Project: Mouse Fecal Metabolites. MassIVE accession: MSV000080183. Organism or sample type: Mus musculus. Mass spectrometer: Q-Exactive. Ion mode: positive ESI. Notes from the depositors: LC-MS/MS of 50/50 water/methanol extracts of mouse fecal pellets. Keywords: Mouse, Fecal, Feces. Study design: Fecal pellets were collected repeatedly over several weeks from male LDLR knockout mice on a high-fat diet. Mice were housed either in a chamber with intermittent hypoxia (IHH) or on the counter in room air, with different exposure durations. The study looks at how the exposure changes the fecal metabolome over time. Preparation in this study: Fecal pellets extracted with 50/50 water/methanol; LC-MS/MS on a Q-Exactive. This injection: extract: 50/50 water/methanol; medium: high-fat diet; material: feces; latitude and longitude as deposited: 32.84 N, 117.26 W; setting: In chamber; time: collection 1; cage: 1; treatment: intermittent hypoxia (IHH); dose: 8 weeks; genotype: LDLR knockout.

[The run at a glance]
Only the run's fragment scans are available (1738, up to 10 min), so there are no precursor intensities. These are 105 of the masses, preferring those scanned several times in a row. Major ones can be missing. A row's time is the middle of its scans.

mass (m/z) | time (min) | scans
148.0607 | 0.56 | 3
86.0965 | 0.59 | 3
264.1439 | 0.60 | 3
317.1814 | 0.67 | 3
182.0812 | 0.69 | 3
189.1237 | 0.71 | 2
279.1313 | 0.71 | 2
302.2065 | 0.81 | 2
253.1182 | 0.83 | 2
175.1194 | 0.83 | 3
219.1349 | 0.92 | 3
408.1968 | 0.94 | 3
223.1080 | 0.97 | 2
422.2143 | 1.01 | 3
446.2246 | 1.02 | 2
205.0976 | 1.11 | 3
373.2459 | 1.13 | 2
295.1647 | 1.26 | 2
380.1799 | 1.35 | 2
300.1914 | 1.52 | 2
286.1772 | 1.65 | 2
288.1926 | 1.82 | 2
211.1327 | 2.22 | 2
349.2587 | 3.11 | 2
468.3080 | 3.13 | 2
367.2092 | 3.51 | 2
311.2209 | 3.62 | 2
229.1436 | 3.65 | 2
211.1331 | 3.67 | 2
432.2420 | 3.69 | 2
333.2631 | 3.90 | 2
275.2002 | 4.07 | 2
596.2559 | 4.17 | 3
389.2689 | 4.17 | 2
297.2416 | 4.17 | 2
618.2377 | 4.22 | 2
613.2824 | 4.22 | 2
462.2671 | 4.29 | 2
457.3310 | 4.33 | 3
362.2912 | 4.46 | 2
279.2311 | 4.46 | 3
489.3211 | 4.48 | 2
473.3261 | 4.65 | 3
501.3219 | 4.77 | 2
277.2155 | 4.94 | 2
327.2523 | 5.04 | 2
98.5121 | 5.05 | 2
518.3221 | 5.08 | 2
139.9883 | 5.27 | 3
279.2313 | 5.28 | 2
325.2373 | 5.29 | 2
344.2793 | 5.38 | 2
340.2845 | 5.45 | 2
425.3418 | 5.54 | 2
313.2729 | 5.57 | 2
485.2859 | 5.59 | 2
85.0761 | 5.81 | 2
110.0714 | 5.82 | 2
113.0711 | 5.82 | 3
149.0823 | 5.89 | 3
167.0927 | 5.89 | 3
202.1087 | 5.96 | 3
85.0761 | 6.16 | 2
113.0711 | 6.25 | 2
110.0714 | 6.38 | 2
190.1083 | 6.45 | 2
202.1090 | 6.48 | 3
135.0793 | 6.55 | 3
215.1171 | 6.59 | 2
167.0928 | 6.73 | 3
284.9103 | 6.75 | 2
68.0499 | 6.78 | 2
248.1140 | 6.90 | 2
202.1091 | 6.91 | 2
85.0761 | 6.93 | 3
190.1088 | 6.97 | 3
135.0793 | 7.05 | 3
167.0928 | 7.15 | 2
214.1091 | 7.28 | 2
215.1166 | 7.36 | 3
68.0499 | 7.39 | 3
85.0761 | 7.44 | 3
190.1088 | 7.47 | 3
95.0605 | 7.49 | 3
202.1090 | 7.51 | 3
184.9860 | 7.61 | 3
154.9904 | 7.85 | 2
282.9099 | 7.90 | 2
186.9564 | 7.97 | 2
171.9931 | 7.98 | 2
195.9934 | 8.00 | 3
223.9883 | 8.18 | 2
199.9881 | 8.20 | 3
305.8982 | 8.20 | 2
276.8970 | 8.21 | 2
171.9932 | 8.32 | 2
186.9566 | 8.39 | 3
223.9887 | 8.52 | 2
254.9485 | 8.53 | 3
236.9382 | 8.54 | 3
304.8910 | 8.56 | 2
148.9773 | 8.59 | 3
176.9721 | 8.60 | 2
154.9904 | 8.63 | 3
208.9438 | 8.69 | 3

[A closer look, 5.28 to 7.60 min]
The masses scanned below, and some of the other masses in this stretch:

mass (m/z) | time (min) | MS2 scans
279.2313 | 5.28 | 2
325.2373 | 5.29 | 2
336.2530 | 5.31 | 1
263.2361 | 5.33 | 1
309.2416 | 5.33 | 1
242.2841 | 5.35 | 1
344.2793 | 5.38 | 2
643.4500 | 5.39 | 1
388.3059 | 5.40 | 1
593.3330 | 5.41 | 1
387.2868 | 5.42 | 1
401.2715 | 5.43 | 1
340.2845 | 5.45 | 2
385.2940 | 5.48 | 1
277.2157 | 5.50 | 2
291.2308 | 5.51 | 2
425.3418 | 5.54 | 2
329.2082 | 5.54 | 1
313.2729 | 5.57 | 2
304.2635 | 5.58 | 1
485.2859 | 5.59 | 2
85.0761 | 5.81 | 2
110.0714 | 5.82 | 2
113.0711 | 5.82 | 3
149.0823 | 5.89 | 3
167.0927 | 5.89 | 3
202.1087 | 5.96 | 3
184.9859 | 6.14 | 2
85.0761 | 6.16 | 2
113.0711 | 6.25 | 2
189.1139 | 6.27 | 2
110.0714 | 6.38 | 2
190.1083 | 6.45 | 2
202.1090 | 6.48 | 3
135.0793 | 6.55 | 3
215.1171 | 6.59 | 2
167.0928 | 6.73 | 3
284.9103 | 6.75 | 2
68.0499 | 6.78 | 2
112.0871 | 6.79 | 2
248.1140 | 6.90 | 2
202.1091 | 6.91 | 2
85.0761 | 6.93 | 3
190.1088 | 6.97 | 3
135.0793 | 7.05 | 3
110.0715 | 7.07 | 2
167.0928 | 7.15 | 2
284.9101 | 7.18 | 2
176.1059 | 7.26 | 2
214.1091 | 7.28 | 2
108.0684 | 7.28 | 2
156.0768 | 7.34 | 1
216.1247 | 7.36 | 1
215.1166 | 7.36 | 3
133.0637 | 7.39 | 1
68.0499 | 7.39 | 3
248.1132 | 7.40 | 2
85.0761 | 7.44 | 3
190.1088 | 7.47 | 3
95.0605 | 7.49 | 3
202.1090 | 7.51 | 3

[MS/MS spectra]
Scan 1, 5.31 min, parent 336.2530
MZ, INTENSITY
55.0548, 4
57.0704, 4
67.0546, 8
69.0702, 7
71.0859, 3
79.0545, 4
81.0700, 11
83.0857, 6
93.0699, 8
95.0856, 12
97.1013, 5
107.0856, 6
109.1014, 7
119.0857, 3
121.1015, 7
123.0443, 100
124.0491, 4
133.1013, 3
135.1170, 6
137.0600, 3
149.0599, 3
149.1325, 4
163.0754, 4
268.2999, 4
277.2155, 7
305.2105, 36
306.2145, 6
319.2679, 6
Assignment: Ion formula C20H34NO3+; adduct and structure open.
Fragment ions: m/z 55.0548 C4H7+ | m/z 67.0546 C5H7+ | m/z 69.0702 C5H9+ | m/z 79.0545 C6H7+ | m/z 81.0700 C6H9+ | m/z 83.0857 C6H11+ | m/z 93.0699 C7H9+ | m/z 95.0856 C7H11+ | m/z 97.1013 C7H13+ | m/z 107.0856 C8H11+ | m/z 109.1014 C8H13+ | m/z 121.1015 C9H13+ | m/z 123.0443 C7H7O2+ | m/z 135.1170 C10H15+ | m/z 277.2155 C18H29O2+ (loss of C2H5NO) | m/z 305.2105 C19H29O3+ (loss of CH5N)

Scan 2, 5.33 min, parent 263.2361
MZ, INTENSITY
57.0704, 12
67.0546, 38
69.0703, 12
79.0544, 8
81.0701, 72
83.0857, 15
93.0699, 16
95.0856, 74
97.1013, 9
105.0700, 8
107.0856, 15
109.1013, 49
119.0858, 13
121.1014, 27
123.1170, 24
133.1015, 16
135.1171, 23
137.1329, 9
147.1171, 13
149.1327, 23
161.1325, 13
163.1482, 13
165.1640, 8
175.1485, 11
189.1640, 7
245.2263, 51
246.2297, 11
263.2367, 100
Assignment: Ion formula C18H31O+; adduct and structure open. Class: Fatty Acyls.
Fragment ions: m/z 57.0704 C4H9+ | m/z 67.0546 C5H7+ | m/z 69.0703 C5H9+ | m/z 79.0544 C6H7+ | m/z 81.0701 C6H9+ | m/z 83.0857 C6H11+ | m/z 93.0699 C7H9+ | m/z 95.0856 C7H11+ | m/z 97.1013 C7H13+ | m/z 105.0700 C8H9+ | m/z 107.0856 C8H11+ | m/z 109.1013 C8H13+ | m/z 119.0858 C9H11+ | m/z 121.1014 C9H13+ | m/z 123.1170 C9H15+ | m/z 133.1015 C10H13+ | m/z 135.1171 C10H15+ | m/z 137.1329 C10H17+ | m/z 147.1171 C11H15+ | m/z 149.1327 C11H17+ | m/z 161.1325 C12H17+ | m/z 163.1482 C12H19+ | m/z 165.1640 C12H21+ (loss of C6H10O) | m/z 175.1485 C13H19+ (loss of C5H12O) | m/z 189.1640 C14H21+ (loss of C4H10O) | m/z 245.2263 C18H29+ (loss of H2O) | m/z 263.2367 C18H31O+ (precursor)

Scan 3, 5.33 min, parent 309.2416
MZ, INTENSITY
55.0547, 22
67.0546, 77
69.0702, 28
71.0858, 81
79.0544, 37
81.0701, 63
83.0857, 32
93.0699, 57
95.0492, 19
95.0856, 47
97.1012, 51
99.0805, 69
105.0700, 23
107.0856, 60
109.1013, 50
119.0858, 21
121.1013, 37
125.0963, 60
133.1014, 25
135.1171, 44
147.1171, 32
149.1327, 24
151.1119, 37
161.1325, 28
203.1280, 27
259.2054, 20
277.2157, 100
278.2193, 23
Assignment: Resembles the [M+H-H2O]+ spectrum of FA 18:1;O methyl ester (m/z 295.2632); the precursor differs by +O -H2. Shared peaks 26, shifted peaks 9. That gives C19H33O3+. Reads as CH2 oxidized to a carbonyl. The link is tentative.
Fragment ions: m/z 55.0547 C4H7+ | m/z 67.0546 C5H7+ | m/z 69.0702 C5H9+ | m/z 71.0858 C5H11+ | m/z 79.0544 C6H7+ | m/z 81.0701 C6H9+ | m/z 83.0857 C6H11+ | m/z 93.0699 C7H9+ | m/z 95.0492 C6H7O+ | m/z 95.0856 C7H11+ | m/z 97.1012 C7H13+ | m/z 99.0805 C6H11O+ | m/z 105.0700 C8H9+ | m/z 107.0856 C8H11+ | m/z 109.1013 C8H13+ | m/z 119.0858 C9H11+ | m/z 121.1013 C9H13+ | m/z 125.0963 C8H13O+ | m/z 133.1014 C10H13+ | m/z 135.1171 C10H15+ | m/z 147.1171 C11H15+ | m/z 149.1327 C11H17+ | m/z 151.1119 C10H15O+ | m/z 161.1325 C12H17+ | m/z 259.2054 C18H27O+ | m/z 277.2157 C18H29O2+ (loss of CH4O)

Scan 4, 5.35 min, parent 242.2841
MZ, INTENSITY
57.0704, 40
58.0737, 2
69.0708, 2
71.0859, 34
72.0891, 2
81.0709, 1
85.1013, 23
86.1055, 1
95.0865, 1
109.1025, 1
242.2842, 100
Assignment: Ion formula C16H36N+; adduct and structure open. Class: Organonitrogen compounds.
Fragment ions: m/z 57.0704 C4H9+ | m/z 71.0859 C5H11+ | m/z 85.1013 C6H13+ | m/z 242.2842 C16H36N+ (precursor)

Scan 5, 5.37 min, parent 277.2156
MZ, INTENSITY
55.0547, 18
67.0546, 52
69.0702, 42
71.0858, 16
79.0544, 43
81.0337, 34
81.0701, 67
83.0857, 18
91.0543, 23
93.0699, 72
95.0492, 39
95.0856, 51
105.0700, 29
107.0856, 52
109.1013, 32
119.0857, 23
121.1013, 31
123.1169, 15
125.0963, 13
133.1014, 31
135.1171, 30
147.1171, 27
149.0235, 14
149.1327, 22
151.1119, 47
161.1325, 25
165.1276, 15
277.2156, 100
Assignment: Ion formula C18H29O2+; adduct and structure open.
Fragment ions: m/z 55.0547 C4H7+ | m/z 67.0546 C5H7+ | m/z 69.0702 C5H9+ | m/z 71.0858 C5H11+ | m/z 79.0544 C6H7+ | m/z 81.0337 C5H5O+ | m/z 81.0701 C6H9+ | m/z 83.0857 C6H11+ | m/z 91.0543 C7H7+ | m/z 93.0699 C7H9+ | m/z 95.0492 C6H7O+ | m/z 95.0856 C7H11+ | m/z 105.0700 C8H9+ | m/z 107.0856 C8H11+ | m/z 109.1013 C8H13+ | m/z 119.0857 C9H11+ | m/z 121.1013 C9H13+ | m/z 123.1169 C9H15+ | m/z 125.0963 C8H13O+ | m/z 133.1014 C10H13+ | m/z 135.1171 C10H15+ | m/z 147.1171 C11H15+ | m/z 149.1327 C11H17+ | m/z 151.1119 C10H15O+ | m/z 161.1325 C12H17+ | m/z 165.1276 C11H17O+ | m/z 277.2156 C18H29O2+ (precursor)

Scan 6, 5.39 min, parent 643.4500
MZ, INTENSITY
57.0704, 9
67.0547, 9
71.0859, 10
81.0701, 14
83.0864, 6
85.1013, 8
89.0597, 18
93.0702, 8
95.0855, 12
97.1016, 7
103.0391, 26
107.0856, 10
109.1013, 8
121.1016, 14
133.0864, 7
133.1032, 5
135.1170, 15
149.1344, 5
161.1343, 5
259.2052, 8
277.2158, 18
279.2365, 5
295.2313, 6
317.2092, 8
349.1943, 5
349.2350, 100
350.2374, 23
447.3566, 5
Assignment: By mass alone: 135.1170 C10H15+, 121.1016 C9H13+, 109.1013 C8H13+, 107.0856 C8H11+, 103.0391 C4H7O3+, 97.1016 C7H13+, 93.0702 C7H9+, 89.0597 C4H9O2+, 85.1013 C6H13+, 83.0864 C6H11+, 81.0701 C6H9+, 71.0859 C5H11+, 67.0547 C5H7+, 57.0704 C4H9+. Possible markers: 89.0597 (polyethylene glycol unit).

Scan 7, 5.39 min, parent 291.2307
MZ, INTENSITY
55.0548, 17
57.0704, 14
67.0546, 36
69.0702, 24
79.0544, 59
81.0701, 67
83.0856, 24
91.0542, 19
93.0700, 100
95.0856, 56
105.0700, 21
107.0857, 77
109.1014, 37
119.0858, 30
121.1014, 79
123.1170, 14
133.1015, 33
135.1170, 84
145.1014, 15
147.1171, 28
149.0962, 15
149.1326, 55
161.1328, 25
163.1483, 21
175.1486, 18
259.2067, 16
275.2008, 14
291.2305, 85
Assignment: Ion formula C19H31O2+; adduct and structure open. Class: Fatty Acyls.
Fragment ions: m/z 55.0548 C4H7+ | m/z 57.0704 C4H9+ | m/z 67.0546 C5H7+ | m/z 69.0702 C5H9+ | m/z 79.0544 C6H7+ | m/z 81.0701 C6H9+ | m/z 83.0856 C6H11+ | m/z 91.0542 C7H7+ | m/z 93.0700 C7H9+ | m/z 95.0856 C7H11+ | m/z 105.0700 C8H9+ | m/z 107.0857 C8H11+ | m/z 109.1014 C8H13+ | m/z 119.0858 C9H11+ | m/z 121.1014 C9H13+ | m/z 123.1170 C9H15+ | m/z 133.1015 C10H13+ | m/z 135.1170 C10H15+ | m/z 145.1014 C11H13+ | m/z 147.1171 C11H15+ | m/z 149.0962 C10H13O+ | m/z 149.1326 C11H17+ | m/z 161.1328 C12H17+ | m/z 163.1483 C12H19+ | m/z 175.1486 C13H19+ | m/z 259.2067 C18H27O+ (loss of CH4O) | m/z 275.2008 C18H27O2+ (loss of CH4) | m/z 291.2305 C19H31O2+ (precursor)

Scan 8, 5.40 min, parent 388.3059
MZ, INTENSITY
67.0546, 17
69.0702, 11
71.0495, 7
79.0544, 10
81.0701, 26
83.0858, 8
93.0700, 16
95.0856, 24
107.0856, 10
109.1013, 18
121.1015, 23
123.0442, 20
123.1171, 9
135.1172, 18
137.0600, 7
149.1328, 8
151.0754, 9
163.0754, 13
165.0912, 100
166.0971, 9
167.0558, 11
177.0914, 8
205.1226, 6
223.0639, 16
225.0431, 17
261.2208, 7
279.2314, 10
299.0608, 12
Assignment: Ion formula probably C21H42NO5+. This ion alone may not settle the call.
Fragment ions: m/z 67.0546 C5H7+ | m/z 69.0702 C5H9+ | m/z 71.0495 C4H7O+ | m/z 79.0544 C6H7+ | m/z 81.0701 C6H9+ | m/z 83.0858 C6H11+ | m/z 93.0700 C7H9+ | m/z 95.0856 C7H11+ | m/z 107.0856 C8H11+ | m/z 109.1013 C8H13+ | m/z 121.1015 C9H13+ | m/z 123.0442 C7H7O2+ | m/z 123.1171 C9H15+ | m/z 135.1172 C10H15+ | m/z 137.0600 C8H9O2+ | m/z 149.1328 C11H17+ | m/z 151.0754 C9H11O2+ | m/z 163.0754 C10H11O2+ | m/z 165.0912 C10H13O2+ | m/z 177.0914 C11H13O2+ | m/z 205.1226 C13H17O2+ | m/z 261.2208 C18H29O+ | m/z 279.2314 C18H31O2+

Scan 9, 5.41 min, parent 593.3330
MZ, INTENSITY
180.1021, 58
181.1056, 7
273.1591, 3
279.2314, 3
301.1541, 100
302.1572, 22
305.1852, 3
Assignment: Ion formula C33H45N4O6+; adduct and structure open. Class: Tetrapyrroles and derivatives.
Fragment ions: m/z 180.1021 C10H14NO2+ | m/z 301.1541 C17H21N2O3+

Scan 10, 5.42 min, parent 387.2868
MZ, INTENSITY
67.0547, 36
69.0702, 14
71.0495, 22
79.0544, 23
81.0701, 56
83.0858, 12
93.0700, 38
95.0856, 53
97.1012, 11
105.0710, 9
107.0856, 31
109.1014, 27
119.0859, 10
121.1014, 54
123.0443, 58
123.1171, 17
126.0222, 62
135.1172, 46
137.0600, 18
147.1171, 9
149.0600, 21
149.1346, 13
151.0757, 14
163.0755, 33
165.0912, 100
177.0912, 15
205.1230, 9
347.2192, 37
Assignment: Ion formula probably C23H40NaO3+. This ion alone may not settle the call.
Fragment ions: m/z 67.0547 C5H7+ | m/z 69.0702 C5H9+ | m/z 71.0495 C4H7O+ | m/z 79.0544 C6H7+ | m/z 81.0701 C6H9+ | m/z 83.0858 C6H11+ | m/z 93.0700 C7H9+ | m/z 95.0856 C7H11+ | m/z 97.1012 C7H13+ | m/z 105.0710 C8H9+ | m/z 107.0856 C8H11+ | m/z 109.1014 C8H13+ | m/z 119.0859 C9H11+ | m/z 121.1014 C9H13+ | m/z 123.0443 C7H7O2+ | m/z 123.1171 C9H15+ | m/z 135.1172 C10H15+ | m/z 137.0600 C8H9O2+ | m/z 147.1171 C11H15+ | m/z 149.0600 C9H9O2+ | m/z 151.0757 C9H11O2+ | m/z 163.0755 C10H11O2+ | m/z 165.0912 C10H13O2+ | m/z 177.0912 C11H13O2+ | m/z 205.1230 C13H17O2+

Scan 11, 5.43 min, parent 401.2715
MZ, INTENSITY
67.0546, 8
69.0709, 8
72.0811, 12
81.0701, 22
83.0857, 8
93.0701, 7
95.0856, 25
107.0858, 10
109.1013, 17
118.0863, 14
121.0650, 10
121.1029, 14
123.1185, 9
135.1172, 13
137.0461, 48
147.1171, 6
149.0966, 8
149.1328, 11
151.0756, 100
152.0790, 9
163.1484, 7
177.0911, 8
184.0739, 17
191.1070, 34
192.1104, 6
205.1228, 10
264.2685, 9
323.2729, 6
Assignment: Ion formula probably C25H37O4+.
Fragment ions: m/z 67.0546 C5H7+ | m/z 69.0709 C5H9+ | m/z 81.0701 C6H9+ | m/z 83.0857 C6H11+ | m/z 93.0701 C7H9+ | m/z 95.0856 C7H11+ | m/z 107.0858 C8H11+ | m/z 109.1013 C8H13+ | m/z 121.0650 C8H9O+ | m/z 123.1185 C9H15+ | m/z 135.1172 C10H15+ | m/z 147.1171 C11H15+ | m/z 149.0966 C10H13O+ | m/z 149.1328 C11H17+ | m/z 151.0756 C9H11O2+ | m/z 163.1484 C12H19+ | m/z 177.0911 C11H13O2+ | m/z 191.1070 C12H15O2+ | m/z 205.1228 C13H17O2+ | m/z 323.2729 C24H35+ (loss of CH2O4)
Ranked candidates for C25H36O4 [M+H]+: 11'-carboxy-gamma-tocotrienol, CC(=CCCC1(C)CCc2cc(O)c(C)c(C)c2O1)CCC=C(C)CCC(=O)O 21% | not listed 79%

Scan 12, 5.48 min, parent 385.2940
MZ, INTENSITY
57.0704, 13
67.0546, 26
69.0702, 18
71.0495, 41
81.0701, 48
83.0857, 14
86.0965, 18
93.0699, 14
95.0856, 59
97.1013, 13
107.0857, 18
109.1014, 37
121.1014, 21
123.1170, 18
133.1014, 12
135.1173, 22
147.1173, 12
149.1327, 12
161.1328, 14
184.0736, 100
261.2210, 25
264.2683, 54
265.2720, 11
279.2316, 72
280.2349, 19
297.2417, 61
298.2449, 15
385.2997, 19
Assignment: By mass alone: 161.1328 C12H17+, 149.1327 C11H17+, 147.1173 C11H15+, 135.1173 C10H15+, 133.1014 C10H13+, 123.1170 C9H15+, 121.1014 C9H13+, 109.1014 C8H13+, 107.0857 C8H11+, 97.1013 C7H13+, 95.0856 C7H11+, 93.0699 C7H9+, 86.0965 C5H12N+, 83.0857 C6H11+, 81.0701 C6H9+, 69.0702 C5H9+, 67.0546 C5H7+, 57.0704 C4H9+.

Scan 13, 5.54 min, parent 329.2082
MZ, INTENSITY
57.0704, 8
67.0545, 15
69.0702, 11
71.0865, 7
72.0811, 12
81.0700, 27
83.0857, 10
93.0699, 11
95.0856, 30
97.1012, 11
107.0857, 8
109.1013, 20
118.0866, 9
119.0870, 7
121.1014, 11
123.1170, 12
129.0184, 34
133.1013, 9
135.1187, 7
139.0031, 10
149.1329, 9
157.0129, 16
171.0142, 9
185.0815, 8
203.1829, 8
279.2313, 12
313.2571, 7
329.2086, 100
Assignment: Ion formula probably C19H30NaO3+.
Fragment ions: m/z 57.0704 C4H9+ | m/z 67.0545 C5H7+ | m/z 69.0702 C5H9+ | m/z 71.0865 C5H11+ | m/z 81.0700 C6H9+ | m/z 83.0857 C6H11+ | m/z 93.0699 C7H9+ | m/z 95.0856 C7H11+ | m/z 97.1012 C7H13+ | m/z 107.0857 C8H11+ | m/z 109.1013 C8H13+ | m/z 119.0870 C9H11+ | m/z 121.1014 C9H13+ | m/z 123.1170 C9H15+ | m/z 133.1013 C10H13+ | m/z 149.1329 C11H17+ | m/z 329.2086 C19H30NaO3+ (precursor)

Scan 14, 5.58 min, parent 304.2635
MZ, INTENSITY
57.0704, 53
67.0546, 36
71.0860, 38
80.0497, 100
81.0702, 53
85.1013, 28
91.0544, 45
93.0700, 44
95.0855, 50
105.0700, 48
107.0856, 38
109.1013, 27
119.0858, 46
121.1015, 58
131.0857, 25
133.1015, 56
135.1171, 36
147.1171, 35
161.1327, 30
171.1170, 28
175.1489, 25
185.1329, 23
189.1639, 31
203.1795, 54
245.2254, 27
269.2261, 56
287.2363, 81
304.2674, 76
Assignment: Probably FA 20:4 amide, C20H33NO, as [M+H]+.
Fragment ions: m/z 57.0704 C4H9+ | m/z 67.0546 C5H7+ | m/z 71.0860 C5H11+ | m/z 80.0497 C5H6N+ | m/z 81.0702 C6H9+ | m/z 85.1013 C6H13+ | m/z 91.0544 C7H7+ | m/z 93.0700 C7H9+ | m/z 95.0855 C7H11+ | m/z 105.0700 C8H9+ | m/z 107.0856 C8H11+ | m/z 109.1013 C8H13+ | m/z 119.0858 C9H11+ | m/z 121.1015 C9H13+ | m/z 131.0857 C10H11+ | m/z 133.1015 C10H13+ | m/z 135.1171 C10H15+ | m/z 147.1171 C11H15+ | m/z 161.1327 C12H17+ | m/z 175.1489 C13H19+ | m/z 189.1639 C14H21+ | m/z 203.1795 C15H23+ | m/z 245.2254 C18H29+ (loss of C2H5NO) | m/z 269.2261 C20H29+ (loss of H2O + NH3) | m/z 287.2363 C20H31O+ (loss of NH3) | m/z 304.2674 C20H34NO+ (precursor)

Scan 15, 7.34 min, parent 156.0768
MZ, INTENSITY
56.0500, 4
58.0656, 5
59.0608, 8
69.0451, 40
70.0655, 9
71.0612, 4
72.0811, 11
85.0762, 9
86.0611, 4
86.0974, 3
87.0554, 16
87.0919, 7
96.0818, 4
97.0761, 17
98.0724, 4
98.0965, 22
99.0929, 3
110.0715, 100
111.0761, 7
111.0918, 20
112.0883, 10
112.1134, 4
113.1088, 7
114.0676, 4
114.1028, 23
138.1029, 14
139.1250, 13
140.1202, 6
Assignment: [M+H]+ of C6H9N3O2; best candidate, uncertain: histidine, NC(Cc1c[nH]cn1)C(=O)O.
Fragment ions: m/z 56.0500 C3H6N+ | m/z 58.0656 C3H8N+ (loss of C3H2N2O2) | m/z 59.0608 C2H7N2+ (loss of C4H3NO2) | m/z 69.0451 C3H5N2+ (loss of C3H5NO2) | m/z 70.0655 C4H8N+ (loss of C2H2N2O2) | m/z 72.0811 C4H10N+ (loss of C2N2O2) | m/z 85.0762 C4H9N2+ (loss of C2HNO2) | m/z 87.0554 C3H7N2O+ (loss of C3H3NO) | m/z 97.0761 C5H9N2+ (loss of CHNO2) | m/z 110.0715 C5H8N3+ (loss of CH2O2) | m/z 112.0883 C5H10N3+ (loss of CO2)
Ranked candidates for C6H9N3O2 [M+H]+: histidine, NC(Cc1c[nH]cn1)C(=O)O 63% | not listed 37%

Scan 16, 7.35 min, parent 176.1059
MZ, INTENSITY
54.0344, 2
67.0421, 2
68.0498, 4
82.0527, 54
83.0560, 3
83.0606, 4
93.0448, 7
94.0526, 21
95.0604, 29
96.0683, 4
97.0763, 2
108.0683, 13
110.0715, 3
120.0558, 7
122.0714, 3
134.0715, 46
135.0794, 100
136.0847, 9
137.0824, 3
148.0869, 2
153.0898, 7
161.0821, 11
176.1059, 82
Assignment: Ion formula probably C9H15NNaO+. This ion alone may not settle the call.
Fragment ions: m/z 68.0498 C4H6N+ | m/z 176.1059 C9H15NNaO+ (precursor)

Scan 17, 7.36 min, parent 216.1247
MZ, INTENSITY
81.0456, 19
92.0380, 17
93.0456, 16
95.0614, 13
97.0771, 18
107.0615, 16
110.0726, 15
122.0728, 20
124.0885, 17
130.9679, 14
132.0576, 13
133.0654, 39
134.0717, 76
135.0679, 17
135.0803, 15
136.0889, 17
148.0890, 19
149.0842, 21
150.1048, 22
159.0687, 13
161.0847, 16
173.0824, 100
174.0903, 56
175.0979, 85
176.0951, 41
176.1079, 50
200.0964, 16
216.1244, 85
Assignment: Ion formula C11H14N5+; adduct and structure open. This scan alone may not settle the call.
Fragment ions: m/z 81.0456 C4H5N2+ | m/z 93.0456 C5H5N2+ | m/z 95.0614 C5H7N2+ | m/z 97.0771 C5H9N2+ | m/z 107.0615 C6H7N2+ | m/z 110.0726 C5H8N3+ | m/z 122.0728 C6H8N3+ (loss of C5H6N2) | m/z 124.0885 C6H10N3+ (loss of C5H4N2) | m/z 134.0717 C7H8N3+ (loss of C4H6N2) | m/z 135.0679 C6H7N4+ (loss of C5H7N) | m/z 173.0824 C9H9N4+ (loss of C2H5N) | m/z 175.0979 C9H11N4+ (loss of C2H3N) | m/z 216.1244 C11H14N5+ (precursor)

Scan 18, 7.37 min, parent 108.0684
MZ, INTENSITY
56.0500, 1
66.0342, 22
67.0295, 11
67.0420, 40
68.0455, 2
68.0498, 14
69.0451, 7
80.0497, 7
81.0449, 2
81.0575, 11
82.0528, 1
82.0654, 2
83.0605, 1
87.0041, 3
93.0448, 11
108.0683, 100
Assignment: Precursor loses HCN to 81.0575. By mass alone: 81.0449 C4H5N2+, 80.0497 C5H6N+, 69.0451 C3H5N2+, 68.0498 C4H6N+, 67.0295 C3H3N2+, 66.0342 C4H4N+.

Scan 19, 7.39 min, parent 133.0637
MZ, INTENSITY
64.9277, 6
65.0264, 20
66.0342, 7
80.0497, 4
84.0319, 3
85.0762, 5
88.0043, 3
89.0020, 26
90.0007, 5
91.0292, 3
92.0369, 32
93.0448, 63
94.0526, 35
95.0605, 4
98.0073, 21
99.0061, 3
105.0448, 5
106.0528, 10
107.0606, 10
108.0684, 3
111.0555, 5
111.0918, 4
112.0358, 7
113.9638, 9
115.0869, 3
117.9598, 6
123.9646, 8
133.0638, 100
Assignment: Precursor loses HCN to 106.0528. By mass alone: 66.0342 C4H4N+.

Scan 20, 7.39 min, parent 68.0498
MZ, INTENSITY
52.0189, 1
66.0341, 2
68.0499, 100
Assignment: Likely formula C4H5N ([M+H]+, ion C4H6N+).

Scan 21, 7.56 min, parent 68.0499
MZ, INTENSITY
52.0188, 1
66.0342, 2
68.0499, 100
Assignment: Likely formula C4H5N ([M+H]+, ion C4H6N+).

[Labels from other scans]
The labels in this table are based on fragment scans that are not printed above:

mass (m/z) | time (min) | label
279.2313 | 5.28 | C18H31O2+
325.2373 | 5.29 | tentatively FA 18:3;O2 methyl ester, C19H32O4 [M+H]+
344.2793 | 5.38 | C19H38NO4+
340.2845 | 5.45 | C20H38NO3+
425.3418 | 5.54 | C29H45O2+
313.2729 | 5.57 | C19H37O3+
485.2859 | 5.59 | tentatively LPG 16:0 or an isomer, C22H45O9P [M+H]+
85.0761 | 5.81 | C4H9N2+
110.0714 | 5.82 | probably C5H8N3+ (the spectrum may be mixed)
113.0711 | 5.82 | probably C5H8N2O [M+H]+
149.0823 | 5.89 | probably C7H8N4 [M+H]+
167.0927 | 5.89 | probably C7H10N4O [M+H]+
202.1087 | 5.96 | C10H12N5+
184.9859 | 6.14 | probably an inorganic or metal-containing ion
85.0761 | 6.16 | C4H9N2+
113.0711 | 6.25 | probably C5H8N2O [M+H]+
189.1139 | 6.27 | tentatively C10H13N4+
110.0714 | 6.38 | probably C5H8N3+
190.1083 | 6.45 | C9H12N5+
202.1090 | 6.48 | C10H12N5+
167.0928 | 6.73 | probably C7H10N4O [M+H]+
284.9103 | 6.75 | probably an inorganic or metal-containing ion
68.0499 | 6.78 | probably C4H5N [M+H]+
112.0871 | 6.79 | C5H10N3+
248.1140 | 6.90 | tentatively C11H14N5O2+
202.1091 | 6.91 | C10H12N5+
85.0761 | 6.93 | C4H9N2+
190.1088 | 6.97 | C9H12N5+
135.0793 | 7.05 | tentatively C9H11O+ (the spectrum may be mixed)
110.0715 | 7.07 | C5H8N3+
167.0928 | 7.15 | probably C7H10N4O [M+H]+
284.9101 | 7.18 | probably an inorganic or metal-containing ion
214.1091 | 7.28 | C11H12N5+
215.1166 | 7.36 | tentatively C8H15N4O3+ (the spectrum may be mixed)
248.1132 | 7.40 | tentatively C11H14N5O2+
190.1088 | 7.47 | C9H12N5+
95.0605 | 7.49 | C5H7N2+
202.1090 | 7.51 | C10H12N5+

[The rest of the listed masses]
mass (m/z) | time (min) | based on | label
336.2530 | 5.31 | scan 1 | C20H34NO3+
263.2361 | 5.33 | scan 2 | C18H31O+
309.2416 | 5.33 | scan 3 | C19H33O3+
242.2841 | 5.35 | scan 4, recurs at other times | C16H36N+ (perhaps background, or a peak's tail)
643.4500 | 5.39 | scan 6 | unlabelled
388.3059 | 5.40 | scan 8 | tentatively C21H42NO5+
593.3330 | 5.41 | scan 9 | C33H45N4O6+
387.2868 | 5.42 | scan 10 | tentatively C23H40NaO3+
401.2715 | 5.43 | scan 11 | tentatively C25H37O4+
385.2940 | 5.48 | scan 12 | unlabelled
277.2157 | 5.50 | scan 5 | C18H29O2+
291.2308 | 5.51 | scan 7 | C19H31O2+
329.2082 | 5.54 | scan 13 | tentatively C19H30NaO3+
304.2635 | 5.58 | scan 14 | likely FA 20:4 amide, C20H33NO [M+H]+
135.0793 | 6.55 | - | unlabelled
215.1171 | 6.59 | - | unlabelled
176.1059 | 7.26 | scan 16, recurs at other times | tentatively C9H15NNaO+ (perhaps background, or a peak's tail)
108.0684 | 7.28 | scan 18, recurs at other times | unlabelled (perhaps background, or a peak's tail)
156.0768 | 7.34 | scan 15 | tentatively histidine, C6H9N3O2 [M+H]+
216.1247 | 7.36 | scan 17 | probably C11H14N5+
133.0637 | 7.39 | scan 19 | unlabelled
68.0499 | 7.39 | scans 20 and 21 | probably C4H5N [M+H]+
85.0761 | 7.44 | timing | probably [M+NH4]+ of the molecule that gives 68.0499 (C4H5N)

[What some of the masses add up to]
- At 7.39 min, 2 masses probably come from one molecule, C4H5N: 68.0499 [M+H]+ and 85.0761 [M+NH4]+.